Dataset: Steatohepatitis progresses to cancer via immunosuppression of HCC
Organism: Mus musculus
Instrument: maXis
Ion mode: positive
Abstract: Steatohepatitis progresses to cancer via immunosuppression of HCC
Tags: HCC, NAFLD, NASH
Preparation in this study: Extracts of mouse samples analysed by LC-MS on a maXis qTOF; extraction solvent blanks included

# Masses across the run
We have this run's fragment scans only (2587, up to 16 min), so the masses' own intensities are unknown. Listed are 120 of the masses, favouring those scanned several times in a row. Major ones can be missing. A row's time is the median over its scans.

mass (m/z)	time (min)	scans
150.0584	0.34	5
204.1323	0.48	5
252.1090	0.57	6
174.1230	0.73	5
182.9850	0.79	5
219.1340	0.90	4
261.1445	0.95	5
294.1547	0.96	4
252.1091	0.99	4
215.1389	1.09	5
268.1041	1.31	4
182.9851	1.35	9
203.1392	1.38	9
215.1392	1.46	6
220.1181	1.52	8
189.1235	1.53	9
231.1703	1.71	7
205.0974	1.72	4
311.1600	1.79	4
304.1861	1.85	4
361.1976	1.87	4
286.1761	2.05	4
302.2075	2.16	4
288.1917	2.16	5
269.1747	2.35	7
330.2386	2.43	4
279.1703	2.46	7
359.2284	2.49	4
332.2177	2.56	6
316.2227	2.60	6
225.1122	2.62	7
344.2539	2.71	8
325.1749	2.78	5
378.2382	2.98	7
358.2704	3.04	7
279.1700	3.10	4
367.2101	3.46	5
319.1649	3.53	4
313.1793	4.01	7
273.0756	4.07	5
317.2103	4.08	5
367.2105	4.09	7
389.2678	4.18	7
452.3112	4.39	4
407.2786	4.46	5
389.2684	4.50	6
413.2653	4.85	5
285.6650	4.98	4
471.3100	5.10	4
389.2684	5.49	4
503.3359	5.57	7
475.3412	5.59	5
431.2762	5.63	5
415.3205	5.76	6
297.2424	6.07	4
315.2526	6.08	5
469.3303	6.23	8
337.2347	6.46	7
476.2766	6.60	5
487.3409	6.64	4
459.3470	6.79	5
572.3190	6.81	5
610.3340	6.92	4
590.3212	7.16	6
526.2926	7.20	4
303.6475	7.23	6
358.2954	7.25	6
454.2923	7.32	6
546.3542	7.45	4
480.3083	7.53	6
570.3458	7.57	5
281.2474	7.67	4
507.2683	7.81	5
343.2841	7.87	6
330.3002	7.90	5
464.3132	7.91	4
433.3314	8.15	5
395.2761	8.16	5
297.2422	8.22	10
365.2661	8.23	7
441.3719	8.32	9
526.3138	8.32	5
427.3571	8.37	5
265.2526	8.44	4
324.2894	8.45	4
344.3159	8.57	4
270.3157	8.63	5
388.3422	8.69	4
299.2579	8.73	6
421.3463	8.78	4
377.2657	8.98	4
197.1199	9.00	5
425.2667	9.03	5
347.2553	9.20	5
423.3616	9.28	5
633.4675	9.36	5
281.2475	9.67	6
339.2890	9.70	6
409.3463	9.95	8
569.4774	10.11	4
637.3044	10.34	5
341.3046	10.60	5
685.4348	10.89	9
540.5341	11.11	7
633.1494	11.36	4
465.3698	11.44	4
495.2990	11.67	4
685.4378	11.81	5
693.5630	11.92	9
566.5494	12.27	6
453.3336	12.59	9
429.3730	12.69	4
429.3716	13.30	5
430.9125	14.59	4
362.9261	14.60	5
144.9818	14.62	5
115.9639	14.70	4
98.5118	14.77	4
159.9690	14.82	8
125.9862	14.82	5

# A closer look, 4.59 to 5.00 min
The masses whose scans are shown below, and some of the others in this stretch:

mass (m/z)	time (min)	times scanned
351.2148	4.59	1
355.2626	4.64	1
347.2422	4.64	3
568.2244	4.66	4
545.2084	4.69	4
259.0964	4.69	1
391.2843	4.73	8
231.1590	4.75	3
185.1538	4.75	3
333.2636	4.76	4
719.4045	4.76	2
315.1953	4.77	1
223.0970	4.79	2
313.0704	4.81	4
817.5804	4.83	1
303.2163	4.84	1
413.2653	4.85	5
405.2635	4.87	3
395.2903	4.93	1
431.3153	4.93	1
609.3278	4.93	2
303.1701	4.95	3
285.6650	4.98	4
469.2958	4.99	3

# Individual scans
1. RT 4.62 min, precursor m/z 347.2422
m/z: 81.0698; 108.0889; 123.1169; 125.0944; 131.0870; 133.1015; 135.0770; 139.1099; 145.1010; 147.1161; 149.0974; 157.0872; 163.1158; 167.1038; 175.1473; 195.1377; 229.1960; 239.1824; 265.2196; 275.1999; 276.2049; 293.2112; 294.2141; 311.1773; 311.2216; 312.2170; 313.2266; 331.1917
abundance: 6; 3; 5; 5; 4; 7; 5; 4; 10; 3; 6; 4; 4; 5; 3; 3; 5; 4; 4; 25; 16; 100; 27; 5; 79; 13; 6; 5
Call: C18H35O6+; most likely C18H34O6 as [M+H]+. No structure assigned. Estimated probability 0.94. Class: Fatty Acyls.
Chance of each structure for C18H34O6 [M+H]+:
  0.46 Phloionic acid, O=C(O)CCCCCCCC(O)C(O)CCCCCCCC(=O)O
  0.03 13-(2,3-dihydroxycyclopentyl)-6,7-dihydroxytridecanoic acid, O=C(O)CCCCC(O)C(O)CCCCCCC1CCC(O)C1O
  0.51 other
Peaks:
  81.0698 C6H9+
  123.1169 C9H15+
  133.1015 C10H13+
  145.1010 C11H13+
  229.1960 C17H25+
  275.1999 C18H27O2+
  293.2112 C18H29O3+ loss of 3 H2O
  311.2216 C18H31O4+ loss of 2 H2O

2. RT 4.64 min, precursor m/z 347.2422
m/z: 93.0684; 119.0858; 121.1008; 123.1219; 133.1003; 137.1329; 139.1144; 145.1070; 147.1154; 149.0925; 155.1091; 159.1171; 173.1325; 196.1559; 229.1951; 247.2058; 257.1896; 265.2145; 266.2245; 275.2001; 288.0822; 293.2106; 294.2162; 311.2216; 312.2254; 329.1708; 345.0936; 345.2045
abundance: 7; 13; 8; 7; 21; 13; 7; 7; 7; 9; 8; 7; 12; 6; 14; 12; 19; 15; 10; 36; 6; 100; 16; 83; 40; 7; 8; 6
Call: C18H35O6+; most likely C18H34O6 as [M+H]+. No structure assigned. Estimated probability 0.94. Class: Fatty Acyls.
Chance of each structure for C18H34O6 [M+H]+:
  0.46 Phloionic acid, O=C(O)CCCCCCCC(O)C(O)CCCCCCCC(=O)O
  0.03 13-(2,3-dihydroxycyclopentyl)-6,7-dihydroxytridecanoic acid, O=C(O)CCCCC(O)C(O)CCCCCCC1CCC(O)C1O
  0.51 other
Peaks:
  119.0858 C9H11+
  121.1008 C9H13+
  133.1003 C10H13+
  137.1329 C10H17+
  159.1171 C12H15+
  173.1325 C13H17+
  229.1951 C17H25+
  247.2058 C17H27O+
  257.1896 C18H25O+
  275.2001 C18H27O2+
  293.2106 C18H29O3+ loss of 3 H2O
  311.2216 C18H31O4+ loss of 2 H2O

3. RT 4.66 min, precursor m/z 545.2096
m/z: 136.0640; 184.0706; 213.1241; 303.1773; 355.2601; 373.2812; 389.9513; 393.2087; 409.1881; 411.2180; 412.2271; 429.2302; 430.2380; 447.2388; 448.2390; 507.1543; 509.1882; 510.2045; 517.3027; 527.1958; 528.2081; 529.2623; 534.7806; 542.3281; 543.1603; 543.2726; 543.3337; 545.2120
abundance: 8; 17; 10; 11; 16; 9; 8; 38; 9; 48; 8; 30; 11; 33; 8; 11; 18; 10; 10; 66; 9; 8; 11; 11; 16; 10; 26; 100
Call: Mass differences fit 2 H2O to 509.1882.

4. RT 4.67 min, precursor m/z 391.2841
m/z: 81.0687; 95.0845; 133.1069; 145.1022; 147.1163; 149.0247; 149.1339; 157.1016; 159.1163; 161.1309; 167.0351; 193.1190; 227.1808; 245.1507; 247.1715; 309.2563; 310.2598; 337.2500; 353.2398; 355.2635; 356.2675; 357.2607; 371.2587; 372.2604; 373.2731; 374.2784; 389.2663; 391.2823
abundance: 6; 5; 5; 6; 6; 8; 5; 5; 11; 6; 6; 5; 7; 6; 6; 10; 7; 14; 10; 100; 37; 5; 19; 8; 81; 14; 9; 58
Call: Composition C24H39O4+; not identified further. This scan alone may not settle the call. Estimated probability 0.98.
Peaks:
  95.0845 C7H11+
  147.1163 C11H15+
  157.1016 C12H13+
  159.1163 C12H15+
  309.2563 C23H33+
  355.2635 C24H35O2+ loss of 2 H2O
  373.2731 C24H37O3+ loss of H2O
  391.2823 precursor

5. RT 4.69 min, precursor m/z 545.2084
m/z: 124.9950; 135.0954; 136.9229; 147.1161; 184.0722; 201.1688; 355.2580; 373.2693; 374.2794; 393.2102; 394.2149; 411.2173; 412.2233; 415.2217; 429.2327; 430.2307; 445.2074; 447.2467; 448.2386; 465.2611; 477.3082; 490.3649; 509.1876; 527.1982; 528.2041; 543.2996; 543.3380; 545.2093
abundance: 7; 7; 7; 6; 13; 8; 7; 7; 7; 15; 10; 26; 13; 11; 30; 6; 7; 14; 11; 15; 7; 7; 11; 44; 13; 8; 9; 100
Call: Mass differences fit H2O to 527.1982, 2 H2O to 509.1876. Fragments with one fitting formula: 147.1161 C11H15+.

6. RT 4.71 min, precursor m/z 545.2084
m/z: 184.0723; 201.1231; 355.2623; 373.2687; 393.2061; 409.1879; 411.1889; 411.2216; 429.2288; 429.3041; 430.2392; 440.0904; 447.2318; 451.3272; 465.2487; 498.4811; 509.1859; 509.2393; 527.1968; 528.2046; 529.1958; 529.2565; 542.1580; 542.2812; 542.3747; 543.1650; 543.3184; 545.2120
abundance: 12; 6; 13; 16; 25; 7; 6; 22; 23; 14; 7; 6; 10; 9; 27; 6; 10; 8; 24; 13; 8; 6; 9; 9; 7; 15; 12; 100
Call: Mass differences fit H2O to 527.1968, 2 H2O to 509.1859, H3PO4 to 447.2318.

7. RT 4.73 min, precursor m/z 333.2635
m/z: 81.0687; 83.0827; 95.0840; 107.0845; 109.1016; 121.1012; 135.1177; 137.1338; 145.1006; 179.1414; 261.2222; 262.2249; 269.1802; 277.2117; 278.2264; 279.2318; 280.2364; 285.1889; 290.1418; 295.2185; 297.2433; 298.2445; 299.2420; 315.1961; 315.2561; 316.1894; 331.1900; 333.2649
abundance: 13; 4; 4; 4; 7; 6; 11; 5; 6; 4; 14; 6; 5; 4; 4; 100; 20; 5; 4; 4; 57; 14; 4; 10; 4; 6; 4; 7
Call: Composition C18H37O5+; not identified further. This scan alone may not settle the call. Estimated probability 0.93.
Chance of each structure for C18H36O5 [M+H]+:
  0.12 Isophloionolic acid, O=C(O)CCCCCCCC(O)C(O)CCCCCCCCO
  0.04 9,10,13-trihydroxystearic acid, CCCCCC(O)CCC(O)C(O)CCCCCCCC(=O)O
  0.04 9,10,12-trihydroxyoctadecanoic acid, CCCCCCC(O)CC(O)C(O)CCCCCCCC(=O)O
  0.80 other
Peaks:
  107.0845 C8H11+
  109.1016 C8H13+
  121.1012 C9H13+
  135.1177 C10H15+
  145.1006 C11H13+
  261.2222 C18H29O+
  279.2318 C18H31O2+ loss of 3 H2O
  297.2433 C18H33O3+ loss of 2 H2O
  333.2649 precursor

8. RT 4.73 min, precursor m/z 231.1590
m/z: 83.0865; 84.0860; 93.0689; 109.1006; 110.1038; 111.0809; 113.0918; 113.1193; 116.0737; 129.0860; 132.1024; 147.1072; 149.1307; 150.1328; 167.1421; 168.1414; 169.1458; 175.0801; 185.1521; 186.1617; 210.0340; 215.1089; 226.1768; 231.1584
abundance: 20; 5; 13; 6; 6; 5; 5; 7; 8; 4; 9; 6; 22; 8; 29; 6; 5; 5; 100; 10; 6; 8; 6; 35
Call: C12H23O4+; most likely C12H22O4 as [M+H]+. No structure assigned.

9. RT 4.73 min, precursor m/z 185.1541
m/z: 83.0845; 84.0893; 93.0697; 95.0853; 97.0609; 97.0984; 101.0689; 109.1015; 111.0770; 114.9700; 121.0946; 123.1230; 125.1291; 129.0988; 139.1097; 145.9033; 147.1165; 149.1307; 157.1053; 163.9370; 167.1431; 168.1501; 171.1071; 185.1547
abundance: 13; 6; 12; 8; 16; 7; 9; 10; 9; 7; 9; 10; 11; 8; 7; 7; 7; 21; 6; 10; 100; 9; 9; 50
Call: C11H21O2+; most likely C11H20O2 as [M+H]+. No structure assigned. Estimated probability 0.93. Class: Lactones.
Chance of each structure for C11H20O2 [M+H]+:
  0.21 delta-Undecalactone, CCCCCCC1CCCC(=O)O1
  0.05 9-Methyldecano-4-lactone, CC(C)CCCCC1CCC(=O)O1
  0.04 5-(2-methylhexan-2-yl)oxolan-2-one, CCCCC(C)(C)C1CCC(=O)O1
  0.70 other
Peaks:
  93.0697 C7H9+
  95.0853 C7H11+ loss of C4H10O2
  109.1015 C8H13+ loss of C3H8O2
  167.1431 C11H19O+ loss of H2O
  185.1547 precursor

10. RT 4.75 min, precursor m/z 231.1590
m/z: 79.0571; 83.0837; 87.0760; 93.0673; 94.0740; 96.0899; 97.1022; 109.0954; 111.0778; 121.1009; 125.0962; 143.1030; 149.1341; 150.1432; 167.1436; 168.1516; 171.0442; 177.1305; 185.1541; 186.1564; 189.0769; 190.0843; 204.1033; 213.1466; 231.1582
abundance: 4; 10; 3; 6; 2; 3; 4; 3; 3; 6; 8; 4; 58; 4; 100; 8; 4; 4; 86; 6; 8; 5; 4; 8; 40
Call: C12H23O4+; most likely C12H22O4 as [M+H]+. No structure assigned. This scan alone may not settle the call. Estimated probability 0.93.
Peaks:
  121.1009 C9H13+
  125.0962 C8H13O+
  167.1436 C11H19O+ loss of CH2O2 + H2O
  185.1541 C11H21O2+ loss of CH2O2
  231.1582 precursor

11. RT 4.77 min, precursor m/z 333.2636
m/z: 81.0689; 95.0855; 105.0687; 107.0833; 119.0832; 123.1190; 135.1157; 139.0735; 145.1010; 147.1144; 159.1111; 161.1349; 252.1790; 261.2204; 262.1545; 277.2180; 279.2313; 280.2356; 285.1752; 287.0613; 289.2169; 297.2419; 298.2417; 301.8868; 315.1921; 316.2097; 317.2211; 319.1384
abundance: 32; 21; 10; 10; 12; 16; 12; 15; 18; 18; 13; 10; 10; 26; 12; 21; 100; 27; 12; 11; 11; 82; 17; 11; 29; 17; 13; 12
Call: C18H37O5+; most likely C18H36O5 as [M+H]+. No structure assigned.

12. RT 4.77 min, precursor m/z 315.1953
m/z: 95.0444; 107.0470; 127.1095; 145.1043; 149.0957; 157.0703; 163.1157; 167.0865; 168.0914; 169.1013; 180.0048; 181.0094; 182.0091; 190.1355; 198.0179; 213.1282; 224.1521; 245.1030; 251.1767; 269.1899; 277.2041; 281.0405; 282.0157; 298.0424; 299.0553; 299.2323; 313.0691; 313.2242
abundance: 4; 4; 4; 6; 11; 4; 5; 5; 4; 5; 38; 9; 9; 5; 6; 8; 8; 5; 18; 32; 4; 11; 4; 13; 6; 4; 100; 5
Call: Tentative composition C20H27O3+. Some main peaks are unassigned, so the spectrum may be mixed.

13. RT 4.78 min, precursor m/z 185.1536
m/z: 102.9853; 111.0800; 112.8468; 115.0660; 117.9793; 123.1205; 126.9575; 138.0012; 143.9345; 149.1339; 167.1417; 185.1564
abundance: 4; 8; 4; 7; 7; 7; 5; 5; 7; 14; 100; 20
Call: Composition C11H21O2+; not identified further.

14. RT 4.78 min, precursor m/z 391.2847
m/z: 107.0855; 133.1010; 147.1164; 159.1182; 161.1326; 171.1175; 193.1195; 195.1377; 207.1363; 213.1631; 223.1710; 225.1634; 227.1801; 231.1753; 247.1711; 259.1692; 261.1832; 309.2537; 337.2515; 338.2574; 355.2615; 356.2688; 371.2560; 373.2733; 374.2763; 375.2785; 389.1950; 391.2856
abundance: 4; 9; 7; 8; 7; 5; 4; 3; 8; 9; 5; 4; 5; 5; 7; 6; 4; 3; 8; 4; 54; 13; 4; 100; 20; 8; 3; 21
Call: Composition C24H39O4+; not identified further. Estimated probability 1.00. Class: Steroids and steroid derivatives.
Peaks:
  133.1010 C10H13+
  147.1164 C11H15+
  161.1326 C12H17+
  171.1175 C13H15+
  213.1631 C16H21+
  227.1801 C17H23+
  231.1753 C16H23O+
  259.1692 C17H23O2+
  337.2515 C24H33O+ loss of 3 H2O
  355.2615 C24H35O2+ loss of 2 H2O
  373.2733 C24H37O3+ loss of H2O
  391.2856 precursor

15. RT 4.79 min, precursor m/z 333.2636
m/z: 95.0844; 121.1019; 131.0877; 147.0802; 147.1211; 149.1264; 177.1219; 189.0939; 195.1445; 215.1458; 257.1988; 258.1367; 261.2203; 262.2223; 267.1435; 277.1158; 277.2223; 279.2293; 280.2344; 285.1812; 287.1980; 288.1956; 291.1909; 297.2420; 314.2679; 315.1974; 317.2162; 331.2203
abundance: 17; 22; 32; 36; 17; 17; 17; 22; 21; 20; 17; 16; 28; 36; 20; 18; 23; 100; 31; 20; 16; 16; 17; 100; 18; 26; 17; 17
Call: Composition C18H37O5+; not identified further. Some main peaks are unassigned, so the spectrum may be mixed.

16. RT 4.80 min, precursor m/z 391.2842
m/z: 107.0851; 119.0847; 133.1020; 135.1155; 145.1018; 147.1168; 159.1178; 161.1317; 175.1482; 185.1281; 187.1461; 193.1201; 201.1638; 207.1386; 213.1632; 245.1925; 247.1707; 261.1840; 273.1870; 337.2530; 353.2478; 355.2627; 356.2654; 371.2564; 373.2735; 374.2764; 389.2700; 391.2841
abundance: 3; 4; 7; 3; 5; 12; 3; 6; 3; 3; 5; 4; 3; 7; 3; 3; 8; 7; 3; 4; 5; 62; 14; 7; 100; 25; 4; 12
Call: Composition C24H39O4+; not identified further. Estimated probability 1.00. Class: Steroids and steroid derivatives.
Peaks:
  133.1020 C10H13+
  145.1018 C11H13+
  147.1168 C11H15+
  161.1317 C12H17+
  207.1386 C13H19O2+
  261.1840 C17H25O2+
  355.2627 C24H35O2+ loss of 2 H2O
  373.2735 C24H37O3+ loss of H2O
  391.2841 precursor

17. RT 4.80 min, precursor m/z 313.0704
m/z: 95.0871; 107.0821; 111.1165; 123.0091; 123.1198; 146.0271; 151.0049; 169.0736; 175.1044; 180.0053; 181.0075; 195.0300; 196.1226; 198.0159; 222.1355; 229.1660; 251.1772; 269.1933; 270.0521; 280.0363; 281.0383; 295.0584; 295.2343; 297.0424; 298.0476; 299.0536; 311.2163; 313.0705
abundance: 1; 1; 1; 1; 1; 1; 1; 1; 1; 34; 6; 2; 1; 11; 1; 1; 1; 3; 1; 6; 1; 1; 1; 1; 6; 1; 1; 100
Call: Tentative composition C17H13O6+. This scan alone may not settle the call. Estimated probability 0.90.
Chance of each structure for C17H12O6 [M+H]+:
  0.08 Irisone A, COc1ccccc1-c1coc2cc3c(c(O)c2c1=O)OCO3
  0.07 Betavulgarin, COc1c2c(cc3occ(-c4ccccc4O)c(=O)c13)OCO2
  0.05 COc1ccc(-c2coc3cc(C(=O)O)cc(O)c3c2=O)cc1
  0.03 COc1c2c(cc3c(=O)c(-c4ccc(O)cc4)coc13)OCO2
  0.77 other
Peaks:
  198.0159 C8H6O6+•
  298.0476 C16H10O6+•
  313.0705 precursor

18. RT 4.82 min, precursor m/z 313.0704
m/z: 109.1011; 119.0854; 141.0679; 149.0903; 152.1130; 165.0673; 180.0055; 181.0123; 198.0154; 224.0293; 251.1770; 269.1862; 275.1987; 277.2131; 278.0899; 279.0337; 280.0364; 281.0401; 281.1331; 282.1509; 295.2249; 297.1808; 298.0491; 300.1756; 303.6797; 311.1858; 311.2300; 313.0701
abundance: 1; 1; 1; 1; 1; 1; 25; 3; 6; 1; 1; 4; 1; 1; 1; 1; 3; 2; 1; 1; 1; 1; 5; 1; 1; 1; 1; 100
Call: Tentative composition C17H13O6+. This scan alone may not settle the call. Estimated probability 0.90.
Chance of each structure for C17H12O6 [M+H]+:
  0.08 Irisone A, COc1ccccc1-c1coc2cc3c(c(O)c2c1=O)OCO3
  0.07 Betavulgarin, COc1c2c(cc3occ(-c4ccccc4O)c(=O)c13)OCO2
  0.05 COc1ccc(-c2coc3cc(C(=O)O)cc(O)c3c2=O)cc1
  0.03 COc1c2c(cc3c(=O)c(-c4ccc(O)cc4)coc13)OCO2
  0.77 other
Peaks:
  181.0123 C8H5O5+
  198.0154 C8H6O6+•
  313.0701 precursor

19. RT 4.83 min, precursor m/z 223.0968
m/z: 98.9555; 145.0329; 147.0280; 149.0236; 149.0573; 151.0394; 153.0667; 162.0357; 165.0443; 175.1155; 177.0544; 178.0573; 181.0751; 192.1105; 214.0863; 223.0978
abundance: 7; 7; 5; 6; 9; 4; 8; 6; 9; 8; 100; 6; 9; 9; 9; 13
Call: C12H15O4+; most likely C12H14O4 as [M+H]+. No structure assigned. Estimated probability 0.93.
Peaks:
  149.0236 C8H5O3+ loss of C4H10O
  151.0394 C8H7O3+ loss of C4H8O
  177.0544 C10H9O3+ loss of C2H6O
  223.0978 precursor

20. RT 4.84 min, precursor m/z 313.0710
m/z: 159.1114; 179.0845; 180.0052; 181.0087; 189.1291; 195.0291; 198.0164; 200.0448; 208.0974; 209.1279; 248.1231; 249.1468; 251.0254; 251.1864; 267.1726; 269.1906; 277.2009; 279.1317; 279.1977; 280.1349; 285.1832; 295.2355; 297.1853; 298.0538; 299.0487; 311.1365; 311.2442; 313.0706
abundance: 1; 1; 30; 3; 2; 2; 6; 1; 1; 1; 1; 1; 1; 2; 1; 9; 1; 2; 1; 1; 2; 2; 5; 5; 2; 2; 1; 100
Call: Composition C17H13O6+; not identified further. Estimated probability 0.91.
Chance of each structure for C17H12O6 [M+H]+:
  0.10 Irisone A, COc1ccccc1-c1coc2cc3c(c(O)c2c1=O)OCO3
  0.09 Betavulgarin, COc1c2c(cc3occ(-c4ccccc4O)c(=O)c13)OCO2
  0.07 COc1ccc(-c2coc3cc(C(=O)O)cc(O)c3c2=O)cc1
  0.04 COc1c2c(cc3c(=O)c(-c4ccc(O)cc4)coc13)OCO2
  0.70 other
Peaks:
  195.0291 C9H7O5+
  198.0164 C8H6O6+•
  313.0706 precursor

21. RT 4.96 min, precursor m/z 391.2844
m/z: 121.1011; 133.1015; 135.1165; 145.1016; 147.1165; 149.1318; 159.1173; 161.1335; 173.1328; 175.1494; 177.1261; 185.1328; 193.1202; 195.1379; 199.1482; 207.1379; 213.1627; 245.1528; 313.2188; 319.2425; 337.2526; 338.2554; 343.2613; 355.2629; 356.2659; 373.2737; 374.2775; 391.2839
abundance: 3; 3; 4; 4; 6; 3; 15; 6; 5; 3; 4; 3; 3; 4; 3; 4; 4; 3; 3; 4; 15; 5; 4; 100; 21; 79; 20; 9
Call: Composition C24H39O4+; not identified further. Estimated probability 1.00.
Peaks:
  135.1165 C10H15+
  147.1165 C11H15+
  159.1173 C12H15+
  173.1328 C13H17+
  195.1379 C12H19O2+
  337.2526 C24H33O+ loss of 3 H2O
  355.2629 C24H35O2+ loss of 2 H2O
  373.2737 C24H37O3+ loss of H2O
  391.2839 precursor

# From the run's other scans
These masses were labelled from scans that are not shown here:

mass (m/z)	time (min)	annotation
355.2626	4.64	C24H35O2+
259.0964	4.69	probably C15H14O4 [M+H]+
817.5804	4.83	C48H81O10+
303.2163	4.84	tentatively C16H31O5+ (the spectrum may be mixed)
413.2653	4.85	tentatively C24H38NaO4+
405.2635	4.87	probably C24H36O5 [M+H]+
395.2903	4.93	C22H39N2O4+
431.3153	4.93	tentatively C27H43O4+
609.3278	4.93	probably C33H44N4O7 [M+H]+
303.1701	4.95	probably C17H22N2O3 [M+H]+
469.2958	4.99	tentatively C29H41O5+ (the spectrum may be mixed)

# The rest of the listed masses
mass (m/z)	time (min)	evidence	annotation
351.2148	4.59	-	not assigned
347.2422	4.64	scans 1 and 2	probably C18H34O6 [M+H]+
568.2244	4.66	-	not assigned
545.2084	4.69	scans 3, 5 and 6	not assigned
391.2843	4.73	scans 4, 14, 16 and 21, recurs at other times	probably C24H39O4+ (perhaps background, or a peak's tail)
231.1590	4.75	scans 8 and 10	probably C12H22O4 [M+H]+
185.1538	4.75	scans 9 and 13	probably C11H20O2 [M+H]+
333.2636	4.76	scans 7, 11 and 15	probably C18H36O5 [M+H]+
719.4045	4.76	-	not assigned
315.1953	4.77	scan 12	tentatively C20H27O3+ (the spectrum may be mixed)
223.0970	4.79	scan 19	probably C12H14O4 [M+H]+
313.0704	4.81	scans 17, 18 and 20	tentatively C17H13O6+
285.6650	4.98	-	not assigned